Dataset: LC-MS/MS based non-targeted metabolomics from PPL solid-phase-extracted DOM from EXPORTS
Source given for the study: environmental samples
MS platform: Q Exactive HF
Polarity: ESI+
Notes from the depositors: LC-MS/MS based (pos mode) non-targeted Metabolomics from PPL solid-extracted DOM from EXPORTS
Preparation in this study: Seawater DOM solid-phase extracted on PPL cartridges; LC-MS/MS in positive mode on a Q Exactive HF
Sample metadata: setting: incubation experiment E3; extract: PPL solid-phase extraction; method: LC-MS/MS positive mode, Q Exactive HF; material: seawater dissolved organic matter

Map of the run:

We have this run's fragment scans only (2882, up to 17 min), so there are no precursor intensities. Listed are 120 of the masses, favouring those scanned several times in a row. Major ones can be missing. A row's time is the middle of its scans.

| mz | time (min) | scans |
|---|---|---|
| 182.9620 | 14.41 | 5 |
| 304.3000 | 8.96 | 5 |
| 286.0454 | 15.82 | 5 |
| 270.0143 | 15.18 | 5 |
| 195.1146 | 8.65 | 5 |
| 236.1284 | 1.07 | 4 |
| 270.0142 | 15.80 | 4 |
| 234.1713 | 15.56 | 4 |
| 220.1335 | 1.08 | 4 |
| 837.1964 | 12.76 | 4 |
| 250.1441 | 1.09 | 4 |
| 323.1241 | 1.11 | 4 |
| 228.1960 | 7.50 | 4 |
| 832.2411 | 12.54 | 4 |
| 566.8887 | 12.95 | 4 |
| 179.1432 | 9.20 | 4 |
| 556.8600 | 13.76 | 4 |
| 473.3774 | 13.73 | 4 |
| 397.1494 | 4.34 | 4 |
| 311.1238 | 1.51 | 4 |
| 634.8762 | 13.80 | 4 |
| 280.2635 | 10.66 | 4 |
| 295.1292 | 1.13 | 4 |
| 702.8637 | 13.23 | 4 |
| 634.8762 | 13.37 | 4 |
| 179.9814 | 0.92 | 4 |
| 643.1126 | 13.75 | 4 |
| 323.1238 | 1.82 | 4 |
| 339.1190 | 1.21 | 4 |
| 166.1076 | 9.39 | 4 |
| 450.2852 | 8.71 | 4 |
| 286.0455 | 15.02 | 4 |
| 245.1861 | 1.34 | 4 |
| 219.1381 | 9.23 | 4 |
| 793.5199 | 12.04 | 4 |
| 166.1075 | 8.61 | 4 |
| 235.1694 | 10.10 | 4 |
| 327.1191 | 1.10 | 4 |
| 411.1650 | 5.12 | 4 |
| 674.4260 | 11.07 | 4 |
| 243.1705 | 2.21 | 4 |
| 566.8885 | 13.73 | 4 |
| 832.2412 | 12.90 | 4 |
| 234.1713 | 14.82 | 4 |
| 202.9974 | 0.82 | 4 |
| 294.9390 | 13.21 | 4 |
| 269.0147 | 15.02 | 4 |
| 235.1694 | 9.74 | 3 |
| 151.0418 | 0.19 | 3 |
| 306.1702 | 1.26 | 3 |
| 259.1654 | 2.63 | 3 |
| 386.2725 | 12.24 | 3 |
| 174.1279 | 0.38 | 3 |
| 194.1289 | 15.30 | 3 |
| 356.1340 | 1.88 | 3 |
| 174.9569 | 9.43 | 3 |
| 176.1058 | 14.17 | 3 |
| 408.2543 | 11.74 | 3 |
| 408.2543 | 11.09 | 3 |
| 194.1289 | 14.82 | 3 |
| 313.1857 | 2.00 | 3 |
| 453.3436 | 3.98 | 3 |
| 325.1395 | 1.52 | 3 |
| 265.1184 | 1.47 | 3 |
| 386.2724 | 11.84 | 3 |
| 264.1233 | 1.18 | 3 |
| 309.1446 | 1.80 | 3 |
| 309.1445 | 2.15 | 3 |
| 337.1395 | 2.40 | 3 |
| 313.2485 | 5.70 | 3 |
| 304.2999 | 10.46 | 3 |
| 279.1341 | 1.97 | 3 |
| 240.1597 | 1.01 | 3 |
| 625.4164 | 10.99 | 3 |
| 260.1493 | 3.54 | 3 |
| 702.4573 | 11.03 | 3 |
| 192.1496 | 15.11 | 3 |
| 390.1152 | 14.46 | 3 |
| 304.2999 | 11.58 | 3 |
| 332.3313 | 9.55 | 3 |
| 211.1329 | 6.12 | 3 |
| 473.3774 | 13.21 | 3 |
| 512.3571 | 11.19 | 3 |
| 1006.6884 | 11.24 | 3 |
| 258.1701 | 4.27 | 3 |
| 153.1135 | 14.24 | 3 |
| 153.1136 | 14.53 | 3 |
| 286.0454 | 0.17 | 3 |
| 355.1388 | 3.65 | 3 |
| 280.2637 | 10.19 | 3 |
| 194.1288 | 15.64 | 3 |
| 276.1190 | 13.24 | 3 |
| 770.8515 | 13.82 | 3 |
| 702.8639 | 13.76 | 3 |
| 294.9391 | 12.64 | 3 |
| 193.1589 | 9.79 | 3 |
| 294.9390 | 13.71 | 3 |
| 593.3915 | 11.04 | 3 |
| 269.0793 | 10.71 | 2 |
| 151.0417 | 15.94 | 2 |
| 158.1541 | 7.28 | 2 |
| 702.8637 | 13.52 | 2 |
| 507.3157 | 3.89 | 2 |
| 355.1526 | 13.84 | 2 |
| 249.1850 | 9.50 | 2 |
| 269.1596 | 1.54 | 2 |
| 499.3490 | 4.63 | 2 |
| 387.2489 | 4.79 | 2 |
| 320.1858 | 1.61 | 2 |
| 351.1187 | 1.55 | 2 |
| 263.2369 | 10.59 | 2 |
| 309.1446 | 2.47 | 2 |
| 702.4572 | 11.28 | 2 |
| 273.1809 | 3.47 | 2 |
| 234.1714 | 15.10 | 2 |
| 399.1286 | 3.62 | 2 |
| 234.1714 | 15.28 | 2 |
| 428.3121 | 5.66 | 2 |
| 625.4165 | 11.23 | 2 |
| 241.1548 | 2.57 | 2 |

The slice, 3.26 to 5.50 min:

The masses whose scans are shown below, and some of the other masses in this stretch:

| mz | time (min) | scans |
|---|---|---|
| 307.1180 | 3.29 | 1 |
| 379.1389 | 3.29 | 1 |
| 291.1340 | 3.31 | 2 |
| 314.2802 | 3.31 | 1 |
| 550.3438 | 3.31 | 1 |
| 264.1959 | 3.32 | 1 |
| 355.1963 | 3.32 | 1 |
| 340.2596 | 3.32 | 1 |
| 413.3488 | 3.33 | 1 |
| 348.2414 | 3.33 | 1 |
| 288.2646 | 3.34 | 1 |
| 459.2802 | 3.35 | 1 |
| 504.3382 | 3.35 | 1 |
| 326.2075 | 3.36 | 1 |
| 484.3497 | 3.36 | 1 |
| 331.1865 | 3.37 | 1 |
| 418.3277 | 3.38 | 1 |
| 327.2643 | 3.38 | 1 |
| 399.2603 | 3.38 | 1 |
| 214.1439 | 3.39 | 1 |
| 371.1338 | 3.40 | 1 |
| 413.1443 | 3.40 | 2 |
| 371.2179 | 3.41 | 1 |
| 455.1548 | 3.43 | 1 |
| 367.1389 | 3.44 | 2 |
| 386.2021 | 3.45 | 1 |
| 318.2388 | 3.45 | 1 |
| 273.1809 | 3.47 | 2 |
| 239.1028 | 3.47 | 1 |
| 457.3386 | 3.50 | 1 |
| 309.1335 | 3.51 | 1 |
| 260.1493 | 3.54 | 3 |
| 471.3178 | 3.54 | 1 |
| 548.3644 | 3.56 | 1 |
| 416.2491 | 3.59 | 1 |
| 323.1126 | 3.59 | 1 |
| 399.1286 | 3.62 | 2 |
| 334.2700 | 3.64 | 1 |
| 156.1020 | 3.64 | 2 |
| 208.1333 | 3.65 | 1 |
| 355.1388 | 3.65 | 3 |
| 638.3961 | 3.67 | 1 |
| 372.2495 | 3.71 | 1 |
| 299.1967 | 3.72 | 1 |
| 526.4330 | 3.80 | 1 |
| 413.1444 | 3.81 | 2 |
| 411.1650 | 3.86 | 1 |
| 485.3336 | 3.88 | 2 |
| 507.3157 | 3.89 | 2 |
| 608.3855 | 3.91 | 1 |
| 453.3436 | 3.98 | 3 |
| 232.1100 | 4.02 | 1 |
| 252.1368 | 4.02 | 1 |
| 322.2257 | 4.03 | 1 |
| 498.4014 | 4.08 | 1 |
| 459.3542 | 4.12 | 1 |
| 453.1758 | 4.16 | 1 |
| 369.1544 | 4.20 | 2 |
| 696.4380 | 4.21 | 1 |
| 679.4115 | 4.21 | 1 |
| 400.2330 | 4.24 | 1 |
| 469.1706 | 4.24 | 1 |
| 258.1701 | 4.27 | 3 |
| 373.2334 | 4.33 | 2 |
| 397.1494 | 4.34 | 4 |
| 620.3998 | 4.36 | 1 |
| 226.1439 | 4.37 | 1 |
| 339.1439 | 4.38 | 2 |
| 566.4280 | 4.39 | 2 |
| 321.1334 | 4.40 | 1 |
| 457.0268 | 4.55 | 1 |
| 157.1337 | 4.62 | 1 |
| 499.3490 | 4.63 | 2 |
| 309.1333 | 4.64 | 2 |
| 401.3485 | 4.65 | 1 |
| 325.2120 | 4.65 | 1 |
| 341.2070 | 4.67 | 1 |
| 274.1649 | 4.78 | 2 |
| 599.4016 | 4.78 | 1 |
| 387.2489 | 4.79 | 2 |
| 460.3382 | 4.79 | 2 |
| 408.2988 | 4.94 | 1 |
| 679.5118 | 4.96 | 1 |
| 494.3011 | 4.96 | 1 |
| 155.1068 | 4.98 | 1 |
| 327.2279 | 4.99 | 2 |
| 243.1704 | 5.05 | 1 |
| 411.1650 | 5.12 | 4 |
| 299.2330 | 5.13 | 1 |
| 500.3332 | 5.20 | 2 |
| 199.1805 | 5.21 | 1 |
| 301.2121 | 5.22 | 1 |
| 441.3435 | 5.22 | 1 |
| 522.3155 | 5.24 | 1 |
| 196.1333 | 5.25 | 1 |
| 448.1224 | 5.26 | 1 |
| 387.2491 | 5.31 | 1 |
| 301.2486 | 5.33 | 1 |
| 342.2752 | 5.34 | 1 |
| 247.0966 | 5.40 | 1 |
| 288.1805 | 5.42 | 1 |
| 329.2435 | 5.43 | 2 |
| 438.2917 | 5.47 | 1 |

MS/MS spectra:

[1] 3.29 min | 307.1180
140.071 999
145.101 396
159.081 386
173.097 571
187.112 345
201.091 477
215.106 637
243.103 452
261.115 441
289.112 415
Precursor loses CH2O2 + H2O to 243.103. By mass alone: 159.081 C11H11O+, 145.101 C11H13+, 140.071 C7H10NO2+.

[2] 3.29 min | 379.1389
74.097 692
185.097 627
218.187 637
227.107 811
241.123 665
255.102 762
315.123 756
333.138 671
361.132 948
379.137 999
Tentative composition C19H23O8+.
Assigned peaks: 185.097 = C13H13O+; 227.107 = C15H15O2+; 241.123 = C16H17O2+; 255.102 = C16H15O3+; 315.123 = C18H19O5+; 379.137 = C19H23O8+ (precursor)

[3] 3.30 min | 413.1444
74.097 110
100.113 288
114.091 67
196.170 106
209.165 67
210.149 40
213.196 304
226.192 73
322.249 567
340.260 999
The ion is C19H25O10+. A better scan would help confirm this. Much of the strong signal is not assigned to this ion.

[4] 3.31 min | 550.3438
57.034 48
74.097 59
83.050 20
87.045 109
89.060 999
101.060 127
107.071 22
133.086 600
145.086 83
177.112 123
Tentatively OCCOCCOCCOCC(COCCOCCO)(COCCOCCO)COCCOCCO or a related isomer (C23H48O13, [M+NH4]+).
Assigned peaks: 57.034 = C3H5O+; 87.045 = C4H7O2+; 89.060 = C4H9O2+; 101.060 = C5H9O2+; 133.086 = C6H13O3+; 145.086 = C7H13O3+; 177.112 = C8H17O4+

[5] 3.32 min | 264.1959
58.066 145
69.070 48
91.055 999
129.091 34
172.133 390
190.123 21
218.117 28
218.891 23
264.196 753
The ion is C16H26NO2+.
Assigned peaks: 58.066 = C3H8N+; 69.070 = C5H9+; 91.055 = C7H7+; 172.133 = C9H18NO2+; 264.196 = C16H26NO2+ (precursor)

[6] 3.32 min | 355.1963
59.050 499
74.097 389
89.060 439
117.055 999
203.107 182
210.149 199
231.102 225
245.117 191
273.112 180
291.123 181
Likely formula C15H30O9 ([M+H]+, ion C15H31O9+).
Chance of each structure for C15H30O9 [M+H]+: COC(=O)COCCOCCOCCOCCOCCOCCO (41%); O=C(O)CCOCCOCCOCCOCCOCCOCCO (6%); none of these (53%)
Assigned peaks: 59.050 = C3H7O+; 89.060 = C4H9O2+; 117.055 = C5H9O3+

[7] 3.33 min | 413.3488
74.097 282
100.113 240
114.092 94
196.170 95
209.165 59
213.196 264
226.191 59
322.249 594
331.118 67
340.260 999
Tentative composition C22H45N4O3+.

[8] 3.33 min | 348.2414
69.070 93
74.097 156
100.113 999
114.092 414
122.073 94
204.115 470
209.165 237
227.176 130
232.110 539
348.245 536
By mass alone: 114.092 C6H12NO+, 100.113 C6H14N+, 74.097 C4H12N+, 69.070 C5H9+.

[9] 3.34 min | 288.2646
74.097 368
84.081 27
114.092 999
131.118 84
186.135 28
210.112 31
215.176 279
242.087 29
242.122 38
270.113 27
Candidate ion formulas, none certain: C15H34N3O2+ 0.65. The first would be C15H33N3O2 as [M+H]+. Under C15H34N3O2+: fragment formulas: 215.176 C11H23N2O2+, 131.118 C6H15N2O+, 114.092 C6H12NO+, 74.097 C4H12N+.

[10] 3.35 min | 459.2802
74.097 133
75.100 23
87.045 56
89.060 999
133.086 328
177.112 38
[M+H]+ of C20H42O11, probably decaethylene glycol, OCCOCCOCCOCCOCCOCCOCCOCCOCCOCCO. Class: Organooxygen compounds.
Chance of each structure for C20H42O11 [M+H]+: decaethylene glycol, OCCOCCOCCOCCOCCOCCOCCOCCOCCOCCO (89%); none of these (11%)
Assigned peaks: 87.045 = C4H7O2+; 89.060 = C4H9O2+ from *CCOCCO; 133.086 = C6H13O3+ from *CCOCCOCCO

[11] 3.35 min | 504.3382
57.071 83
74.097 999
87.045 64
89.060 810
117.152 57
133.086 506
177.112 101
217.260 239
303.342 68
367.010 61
The ion is C22H50NO11+. Class: Organooxygen compounds. A better scan would help confirm this.
Assigned peaks: 57.071 = C4H9+; 87.045 = C4H7O2+; 89.060 = C4H9O2+; 133.086 = C6H13O3+; 177.112 = C8H17O4+

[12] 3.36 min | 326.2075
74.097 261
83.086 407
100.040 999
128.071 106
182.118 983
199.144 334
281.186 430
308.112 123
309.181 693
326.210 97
The ion is C16H28N3O4+.
Assigned peaks: 74.097 = C4H12N+; 83.086 = C6H11+; 100.040 = C4H6NO2+; 128.071 = C6H10NO2+; 182.118 = C10H16NO2+; 199.144 = C10H19N2O2+; 326.210 = C16H28N3O4+ (precursor)

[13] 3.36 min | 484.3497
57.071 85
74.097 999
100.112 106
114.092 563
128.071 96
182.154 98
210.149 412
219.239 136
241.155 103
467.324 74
Likely formula C24H45N5O5 ([M+H]+, ion C24H46N5O5+). A better scan would help confirm this.
Assigned peaks: 57.071 = C4H9+; 74.097 = C4H12N+; 100.112 = C6H14N+; 114.092 = C6H12NO+; 128.071 = C6H10NO2+; 182.154 = C11H20NO+; 210.149 = C12H20NO2+; 241.155 = C12H21N2O3+; 467.324 = C24H43N4O5+

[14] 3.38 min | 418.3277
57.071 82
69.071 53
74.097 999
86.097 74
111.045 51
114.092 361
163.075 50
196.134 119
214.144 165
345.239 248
Candidate ion formulas, none certain: C21H44N3O5+ 0.11. By mass alone: 114.092 C6H12NO+, 111.045 C6H7O2+, 86.097 C5H12N+, 74.097 C4H12N+.

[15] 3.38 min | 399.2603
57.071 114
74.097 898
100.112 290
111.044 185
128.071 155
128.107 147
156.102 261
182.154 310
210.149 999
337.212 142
Likely formula C19H34N4O5 ([M+H]+, ion C19H35N4O5+). A better scan would help confirm this.
Assigned peaks: 57.071 = C4H9+; 74.097 = C4H12N+; 100.112 = C6H14N+; 111.044 = C6H7O2+; 128.071 = C6H10NO2+; 128.107 = C7H14NO+; 156.102 = C8H14NO2+; 182.154 = C11H20NO+; 210.149 = C12H20NO2+

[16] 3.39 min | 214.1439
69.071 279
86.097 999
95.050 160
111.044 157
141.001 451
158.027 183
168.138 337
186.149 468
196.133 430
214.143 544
Precursor loses H2O to 196.133, CO to 186.149, CH2O2 to 168.138. By mass alone: 168.138 C10H18NO+, 111.044 C6H7O2+, 95.050 C6H7O+, 86.097 C5H12N+, 69.071 C5H9+. Possible markers: 86.097 (leucine or isoleucine immonium).

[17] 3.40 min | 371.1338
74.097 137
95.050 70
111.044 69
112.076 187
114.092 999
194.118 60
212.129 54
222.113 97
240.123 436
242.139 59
Tentative composition C17H23O9+. A better scan would help confirm this. Much of the strong signal is not assigned to this ion.

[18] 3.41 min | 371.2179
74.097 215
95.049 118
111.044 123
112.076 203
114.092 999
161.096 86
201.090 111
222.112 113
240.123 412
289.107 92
Tentative composition C18H31N2O6+.
Assigned peaks: 74.097 = C4H12N+; 95.049 = C6H7O+; 111.044 = C6H7O2+; 112.076 = C6H10NO+; 114.092 = C6H12NO+; 161.096 = C11H13O+; 240.123 = C12H18NO4+

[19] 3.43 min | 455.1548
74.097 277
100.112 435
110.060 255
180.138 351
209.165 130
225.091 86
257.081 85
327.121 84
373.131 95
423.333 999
Tentative composition C21H27O11+. A better scan would help confirm this. Much of the strong signal is not assigned to this ion.

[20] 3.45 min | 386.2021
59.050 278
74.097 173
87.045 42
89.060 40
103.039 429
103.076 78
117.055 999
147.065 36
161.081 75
Likely formula C15H28O10 ([M+NH4]+, ion C15H32NO10+).
Chance of each structure for C15H28O10 [M+NH4]+: COC(=O)COCCOCCOCCOCCOCCOCC(=O)O (20%); none of these (80%)
Assigned peaks: 59.050 = C3H7O+; 87.045 = C4H7O2+; 103.039 = C4H7O3+; 103.076 = C5H11O2+; 117.055 = C5H9O3+; 161.081 = C7H13O4+

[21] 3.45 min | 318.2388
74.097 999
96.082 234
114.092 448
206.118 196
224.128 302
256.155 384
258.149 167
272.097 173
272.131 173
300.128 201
By mass alone: 114.092 C6H12NO+, 74.097 C4H12N+.

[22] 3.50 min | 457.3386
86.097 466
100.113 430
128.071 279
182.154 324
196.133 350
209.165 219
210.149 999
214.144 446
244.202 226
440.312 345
Likely formula C23H44N4O5 ([M+H]+, ion C23H45N4O5+).
Assigned peaks: 86.097 = C5H12N+; 100.113 = C6H14N+; 128.071 = C6H10NO2+; 182.154 = C11H20NO+; 196.133 = C11H18NO2+; 209.165 = C12H21N2O+; 210.149 = C12H20NO2+; 214.144 = C11H20NO3+; 244.202 = C12H26N3O2+

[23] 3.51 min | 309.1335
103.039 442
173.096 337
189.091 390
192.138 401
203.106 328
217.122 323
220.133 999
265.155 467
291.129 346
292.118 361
Likely formula C16H20O6 ([M+H]+, ion C16H21O6+).
Assigned peaks: 103.039 = C4H7O3+; 173.096 = C12H13O+; 189.091 = C12H13O2+

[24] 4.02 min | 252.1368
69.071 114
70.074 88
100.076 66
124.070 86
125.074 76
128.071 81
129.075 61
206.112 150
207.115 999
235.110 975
Precursor loses NH3 to 235.110, CH3NO to 207.115. By mass alone: 100.076 C5H10NO+, 69.071 C5H9+.

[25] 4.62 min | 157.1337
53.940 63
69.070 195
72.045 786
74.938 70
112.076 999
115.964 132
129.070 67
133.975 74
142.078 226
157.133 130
Tentative composition C8H17N2O+. The call may need more than this one scan.
Chance of each structure for C8H16N2O [M+H]+: N,N-dimethylpiperidine-1-carboxamide, CN(C)C(=O)N1CCCCC1 (31%); none of these (69%)
Assigned peaks: 69.070 = C5H9+; 72.045 = C3H6NO+; 112.076 = C6H10NO+; 157.133 = C8H17N2O+ (precursor)

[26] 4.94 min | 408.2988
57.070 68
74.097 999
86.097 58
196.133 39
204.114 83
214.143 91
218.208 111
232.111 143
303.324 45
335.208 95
By mass alone: 86.097 C5H12N+, 74.097 C4H12N+, 57.070 C4H9+.

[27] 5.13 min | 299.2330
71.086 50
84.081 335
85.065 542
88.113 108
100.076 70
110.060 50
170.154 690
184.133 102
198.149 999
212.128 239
Likely formula C16H30N2O3 ([M+H]+, ion C16H31N2O3+).
Assigned peaks: 71.086 = C5H11+; 84.081 = C5H10N+; 85.065 = C5H9O+; 88.113 = C5H14N+; 100.076 = C5H10NO+; 110.060 = C6H8NO+; 170.154 = C10H20NO+; 184.133 = C10H18NO2+; 198.149 = C11H20NO2+; 212.128 = C11H18NO3+

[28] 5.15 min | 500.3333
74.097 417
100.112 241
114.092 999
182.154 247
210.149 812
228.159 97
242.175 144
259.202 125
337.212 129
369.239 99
Likely formula C25H45N3O7 ([M+H]+, ion C25H46N3O7+). Class: Fatty Acyls.
Assigned peaks: 74.097 = C4H12N+; 100.112 = C6H14N+; 114.092 = C6H12NO+; 182.154 = C11H20NO+; 210.149 = C12H20NO2+; 228.159 = C12H22NO3+; 242.175 = C13H24NO3+; 259.202 = C13H27N2O3+; 369.239 = C19H33N2O5+

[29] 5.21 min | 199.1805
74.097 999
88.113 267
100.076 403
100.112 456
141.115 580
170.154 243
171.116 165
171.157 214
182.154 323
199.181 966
Likely formula C11H22N2O ([M+H]+, ion C11H23N2O+).
Assigned peaks: 74.097 = C4H12N+; 88.113 = C5H14N+; 100.076 = C5H10NO+; 100.112 = C6H14N+; 170.154 = C10H20NO+; 182.154 = C11H20NO+; 199.181 = C11H23N2O+ (precursor)

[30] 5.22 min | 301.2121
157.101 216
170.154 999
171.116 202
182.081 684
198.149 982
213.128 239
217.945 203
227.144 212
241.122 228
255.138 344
Likely formula C15H28N2O4 ([M+H]+, ion C15H29N2O4+).

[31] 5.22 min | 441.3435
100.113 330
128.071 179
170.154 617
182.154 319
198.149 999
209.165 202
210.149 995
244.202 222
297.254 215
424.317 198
Likely formula C23H44N4O4 ([M+H]+, ion C23H45N4O4+).
Assigned peaks: 100.113 = C6H14N+; 128.071 = C6H10NO2+; 170.154 = C10H20NO+; 182.154 = C11H20NO+; 198.149 = C11H20NO2+; 209.165 = C12H21N2O+; 210.149 = C12H20NO2+; 244.202 = C12H26N3O2+

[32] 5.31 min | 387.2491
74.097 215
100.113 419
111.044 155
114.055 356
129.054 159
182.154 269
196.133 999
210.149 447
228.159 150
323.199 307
Likely formula C19H34N2O6 ([M+H]+, ion C19H35N2O6+).
Assigned peaks: 74.097 = C4H12N+; 100.113 = C6H14N+; 111.044 = C6H7O2+; 114.055 = C5H8NO2+; 129.054 = C6H9O3+; 182.154 = C11H20NO+; 196.133 = C11H18NO2+; 210.149 = C12H20NO2+

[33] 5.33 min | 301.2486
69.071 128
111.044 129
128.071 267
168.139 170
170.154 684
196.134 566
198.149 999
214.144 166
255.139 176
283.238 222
Likely formula C16H32N2O3 ([M+H]+, ion C16H33N2O3+).
Assigned peaks: 69.071 = C5H9+; 111.044 = C6H7O2+; 128.071 = C6H10NO2+; 168.139 = C10H18NO+; 170.154 = C10H20NO+; 198.149 = C11H20NO2+; 214.144 = C11H20NO3+; 283.238 = C16H31N2O2+

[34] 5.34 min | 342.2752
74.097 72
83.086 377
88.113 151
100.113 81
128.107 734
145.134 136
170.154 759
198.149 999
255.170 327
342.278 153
The ion is C18H36N3O3+.
Assigned peaks: 74.097 = C4H12N+; 83.086 = C6H11+; 88.113 = C5H14N+; 100.113 = C6H14N+; 128.107 = C7H14NO+; 145.134 = C7H17N2O+; 170.154 = C10H20NO+; 198.149 = C11H20NO2+; 255.170 = C13H23N2O3+; 342.278 = C18H36N3O3+ (precursor)

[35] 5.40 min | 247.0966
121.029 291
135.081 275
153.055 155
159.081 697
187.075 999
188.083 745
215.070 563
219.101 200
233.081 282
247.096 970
The ion is C14H15O4+.
Assigned peaks: 121.029 = C7H5O2+; 135.081 = C9H11O+; 153.055 = C8H9O3+; 159.081 = C11H11O+; 187.075 = C12H11O2+; 188.083 = C12H12O2+•; 215.070 = C13H11O3+; 233.081 = C13H13O4+; 247.096 = C14H15O4+ (precursor)

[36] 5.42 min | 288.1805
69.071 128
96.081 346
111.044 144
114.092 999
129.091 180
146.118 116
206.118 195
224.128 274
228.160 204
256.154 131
Likely formula C14H25NO5 ([M+H]+, ion C14H26NO5+). Class: Fatty Acyls.
Chance of each structure for C14H25NO5 [M+H]+: COC(=O)CCCCCNC(=O)CCCCCC(=O)O (in silico) (10%); COC(=O)CCCCCNC(=O)CCCCC(=O)OC (in silico) (5%); none of these (85%)
Assigned peaks: 69.071 = C5H9+; 96.081 = C6H10N+; 111.044 = C6H7O2+; 114.092 = C6H12NO+; 129.091 = C7H13O2+; 146.118 = C7H16NO2+; 206.118 = C12H16NO2+; 224.128 = C12H18NO3+; 228.160 = C12H22NO3+; 256.154 = C13H22NO4+

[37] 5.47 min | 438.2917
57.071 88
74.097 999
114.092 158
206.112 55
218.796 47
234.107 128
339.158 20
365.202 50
By mass alone: 114.092 C6H12NO+, 74.097 C4H12N+.

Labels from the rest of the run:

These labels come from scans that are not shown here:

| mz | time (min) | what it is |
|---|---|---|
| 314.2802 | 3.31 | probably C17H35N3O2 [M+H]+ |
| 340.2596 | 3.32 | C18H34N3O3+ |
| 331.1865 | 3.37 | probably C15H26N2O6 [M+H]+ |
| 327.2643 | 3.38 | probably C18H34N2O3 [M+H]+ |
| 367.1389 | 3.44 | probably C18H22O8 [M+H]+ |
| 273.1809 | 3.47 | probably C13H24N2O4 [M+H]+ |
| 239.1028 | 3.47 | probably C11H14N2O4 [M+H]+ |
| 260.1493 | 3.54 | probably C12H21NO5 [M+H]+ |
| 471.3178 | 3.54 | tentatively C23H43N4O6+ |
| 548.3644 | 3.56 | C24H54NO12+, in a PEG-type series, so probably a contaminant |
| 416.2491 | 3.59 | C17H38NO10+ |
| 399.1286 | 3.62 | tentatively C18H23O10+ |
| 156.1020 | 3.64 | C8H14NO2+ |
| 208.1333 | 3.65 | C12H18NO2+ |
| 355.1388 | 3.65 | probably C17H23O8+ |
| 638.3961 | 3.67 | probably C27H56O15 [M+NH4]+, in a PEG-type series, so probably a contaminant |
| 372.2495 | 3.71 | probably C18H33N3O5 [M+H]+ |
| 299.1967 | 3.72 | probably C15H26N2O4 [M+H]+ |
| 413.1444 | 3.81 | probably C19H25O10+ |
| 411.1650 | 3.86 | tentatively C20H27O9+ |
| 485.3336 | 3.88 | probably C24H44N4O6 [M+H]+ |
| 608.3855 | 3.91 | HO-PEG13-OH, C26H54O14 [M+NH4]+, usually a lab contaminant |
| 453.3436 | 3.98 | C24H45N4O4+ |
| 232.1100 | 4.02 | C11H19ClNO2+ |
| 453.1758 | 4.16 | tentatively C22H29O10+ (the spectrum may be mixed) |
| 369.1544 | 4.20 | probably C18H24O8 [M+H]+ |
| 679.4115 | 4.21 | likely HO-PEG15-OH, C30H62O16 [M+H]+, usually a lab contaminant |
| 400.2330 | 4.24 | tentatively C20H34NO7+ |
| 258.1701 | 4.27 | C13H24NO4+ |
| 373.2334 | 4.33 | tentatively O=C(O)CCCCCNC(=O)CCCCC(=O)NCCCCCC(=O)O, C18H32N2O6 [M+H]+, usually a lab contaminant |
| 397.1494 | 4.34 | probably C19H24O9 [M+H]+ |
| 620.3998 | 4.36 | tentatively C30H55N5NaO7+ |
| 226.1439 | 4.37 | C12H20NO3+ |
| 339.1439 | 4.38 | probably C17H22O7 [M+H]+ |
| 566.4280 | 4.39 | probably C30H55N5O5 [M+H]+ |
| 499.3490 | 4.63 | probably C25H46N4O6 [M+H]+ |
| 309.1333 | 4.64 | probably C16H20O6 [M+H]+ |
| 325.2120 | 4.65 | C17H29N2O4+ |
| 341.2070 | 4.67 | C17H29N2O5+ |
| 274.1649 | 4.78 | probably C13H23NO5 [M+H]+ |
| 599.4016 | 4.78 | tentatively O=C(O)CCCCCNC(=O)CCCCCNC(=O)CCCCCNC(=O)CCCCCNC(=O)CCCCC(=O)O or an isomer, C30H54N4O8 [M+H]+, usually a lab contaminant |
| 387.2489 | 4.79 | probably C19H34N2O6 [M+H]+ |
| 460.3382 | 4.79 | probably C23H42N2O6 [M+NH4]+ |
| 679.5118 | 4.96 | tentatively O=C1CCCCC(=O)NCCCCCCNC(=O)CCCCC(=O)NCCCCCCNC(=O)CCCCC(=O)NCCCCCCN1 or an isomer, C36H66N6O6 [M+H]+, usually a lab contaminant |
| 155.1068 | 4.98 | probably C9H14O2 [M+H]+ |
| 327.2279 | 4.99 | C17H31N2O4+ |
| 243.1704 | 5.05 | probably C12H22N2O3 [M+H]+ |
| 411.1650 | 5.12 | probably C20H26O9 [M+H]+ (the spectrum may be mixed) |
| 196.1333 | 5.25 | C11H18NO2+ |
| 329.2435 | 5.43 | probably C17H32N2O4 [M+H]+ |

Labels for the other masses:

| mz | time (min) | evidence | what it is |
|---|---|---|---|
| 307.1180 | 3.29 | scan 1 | unassigned |
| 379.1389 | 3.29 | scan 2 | tentatively C19H23O8+ |
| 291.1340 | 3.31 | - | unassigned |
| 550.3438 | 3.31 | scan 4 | tentatively OCCOCCOCCOCC(COCCOCCO)(COCCOCCO)COCCOCCO or an isomer, C23H48O13 [M+NH4]+, usually a lab contaminant |
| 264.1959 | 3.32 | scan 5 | C16H26NO2+ |
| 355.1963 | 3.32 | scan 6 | probably C15H30O9 [M+H]+ |
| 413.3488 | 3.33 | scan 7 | tentatively C22H45N4O3+ |
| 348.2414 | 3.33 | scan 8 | unassigned |
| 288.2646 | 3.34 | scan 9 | unassigned |
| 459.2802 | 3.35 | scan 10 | likely decaethylene glycol, C20H42O11 [M+H]+, usually a lab contaminant |
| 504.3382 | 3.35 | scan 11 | probably C22H50NO11+, in a PEG-type series, so probably a contaminant |
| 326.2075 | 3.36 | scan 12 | C16H28N3O4+ |
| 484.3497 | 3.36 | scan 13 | probably C24H45N5O5 [M+H]+ |
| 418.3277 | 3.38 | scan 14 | unassigned |
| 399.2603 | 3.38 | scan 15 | probably C19H34N4O5 [M+H]+ |
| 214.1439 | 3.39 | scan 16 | unassigned |
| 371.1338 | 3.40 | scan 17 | tentatively C17H23O9+ (the spectrum may be mixed) |
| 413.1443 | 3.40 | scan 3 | probably C19H25O10+ (the spectrum may be mixed) |
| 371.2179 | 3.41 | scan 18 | tentatively C18H31N2O6+ |
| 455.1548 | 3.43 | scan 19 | tentatively C21H27O11+ (the spectrum may be mixed) |
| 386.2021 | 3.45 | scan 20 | probably C15H28O10 [M+NH4]+ |
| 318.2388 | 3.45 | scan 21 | unassigned |
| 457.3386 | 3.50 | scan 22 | probably C23H44N4O5 [M+H]+ |
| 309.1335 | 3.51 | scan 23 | probably C16H20O6 [M+H]+ |
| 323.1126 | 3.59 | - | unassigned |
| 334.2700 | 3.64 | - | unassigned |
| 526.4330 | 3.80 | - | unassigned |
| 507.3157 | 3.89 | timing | probably [M+Na]+ of the molecule that gives 485.3336 (C24H44N4O6) |
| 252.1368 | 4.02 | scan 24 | unassigned |
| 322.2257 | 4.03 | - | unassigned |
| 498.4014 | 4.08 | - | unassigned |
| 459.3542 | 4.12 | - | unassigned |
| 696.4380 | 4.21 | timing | probably [M+NH4]+ of the molecule that gives 679.4115 (likely HO-PEG15-OH), usually a lab contaminant |
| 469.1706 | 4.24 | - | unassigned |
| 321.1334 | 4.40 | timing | probably [M+H-H2O]+ of the molecule that gives 339.1439 (C17H22O7) |
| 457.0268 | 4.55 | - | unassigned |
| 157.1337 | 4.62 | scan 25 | tentatively C8H17N2O+ |
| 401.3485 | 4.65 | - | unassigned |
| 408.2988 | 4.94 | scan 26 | unassigned |
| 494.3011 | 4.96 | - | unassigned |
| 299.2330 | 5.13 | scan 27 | probably C16H30N2O3 [M+H]+ |
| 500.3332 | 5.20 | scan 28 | probably C25H45N3O7 [M+H]+ |
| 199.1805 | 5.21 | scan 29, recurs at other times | probably C11H22N2O [M+H]+ (perhaps background, or a peak's tail) |
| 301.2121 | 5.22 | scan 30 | probably C15H28N2O4 [M+H]+ |
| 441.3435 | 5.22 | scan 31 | probably C23H44N4O4 [M+H]+ |
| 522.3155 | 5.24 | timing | probably [M+Na]+ of the molecule that gives 500.3332 (C25H45N3O7) |
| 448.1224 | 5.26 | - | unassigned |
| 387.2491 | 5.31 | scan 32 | probably C19H34N2O6 [M+H]+ |
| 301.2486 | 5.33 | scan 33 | probably C16H32N2O3 [M+H]+ |
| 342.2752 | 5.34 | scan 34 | C18H36N3O3+ |
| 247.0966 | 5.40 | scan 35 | C14H15O4+ |
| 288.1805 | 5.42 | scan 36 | probably C14H25NO5 [M+H]+ |
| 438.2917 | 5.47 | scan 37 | unassigned |

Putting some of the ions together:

- At 3.88 min, 2 masses probably come from one molecule, C24H44N4O6: 485.3336 [M+H]+ and 507.3157 [M+Na]+.
- At 4.21 min, 2 masses probably come from one molecule, likely HO-PEG15-OH (C30H62O16), usually a lab contaminant: 679.4115 [M+H]+ and 696.4380 [M+NH4]+.
- At 4.38 min, 2 masses probably come from one molecule, C17H22O7: 339.1439 [M+H]+ and 321.1334 [M+H-H2O]+.
- At 5.20 min, 2 masses probably come from one molecule, C25H45N3O7: 500.3332 [M+H]+ and 522.3155 [M+Na]+.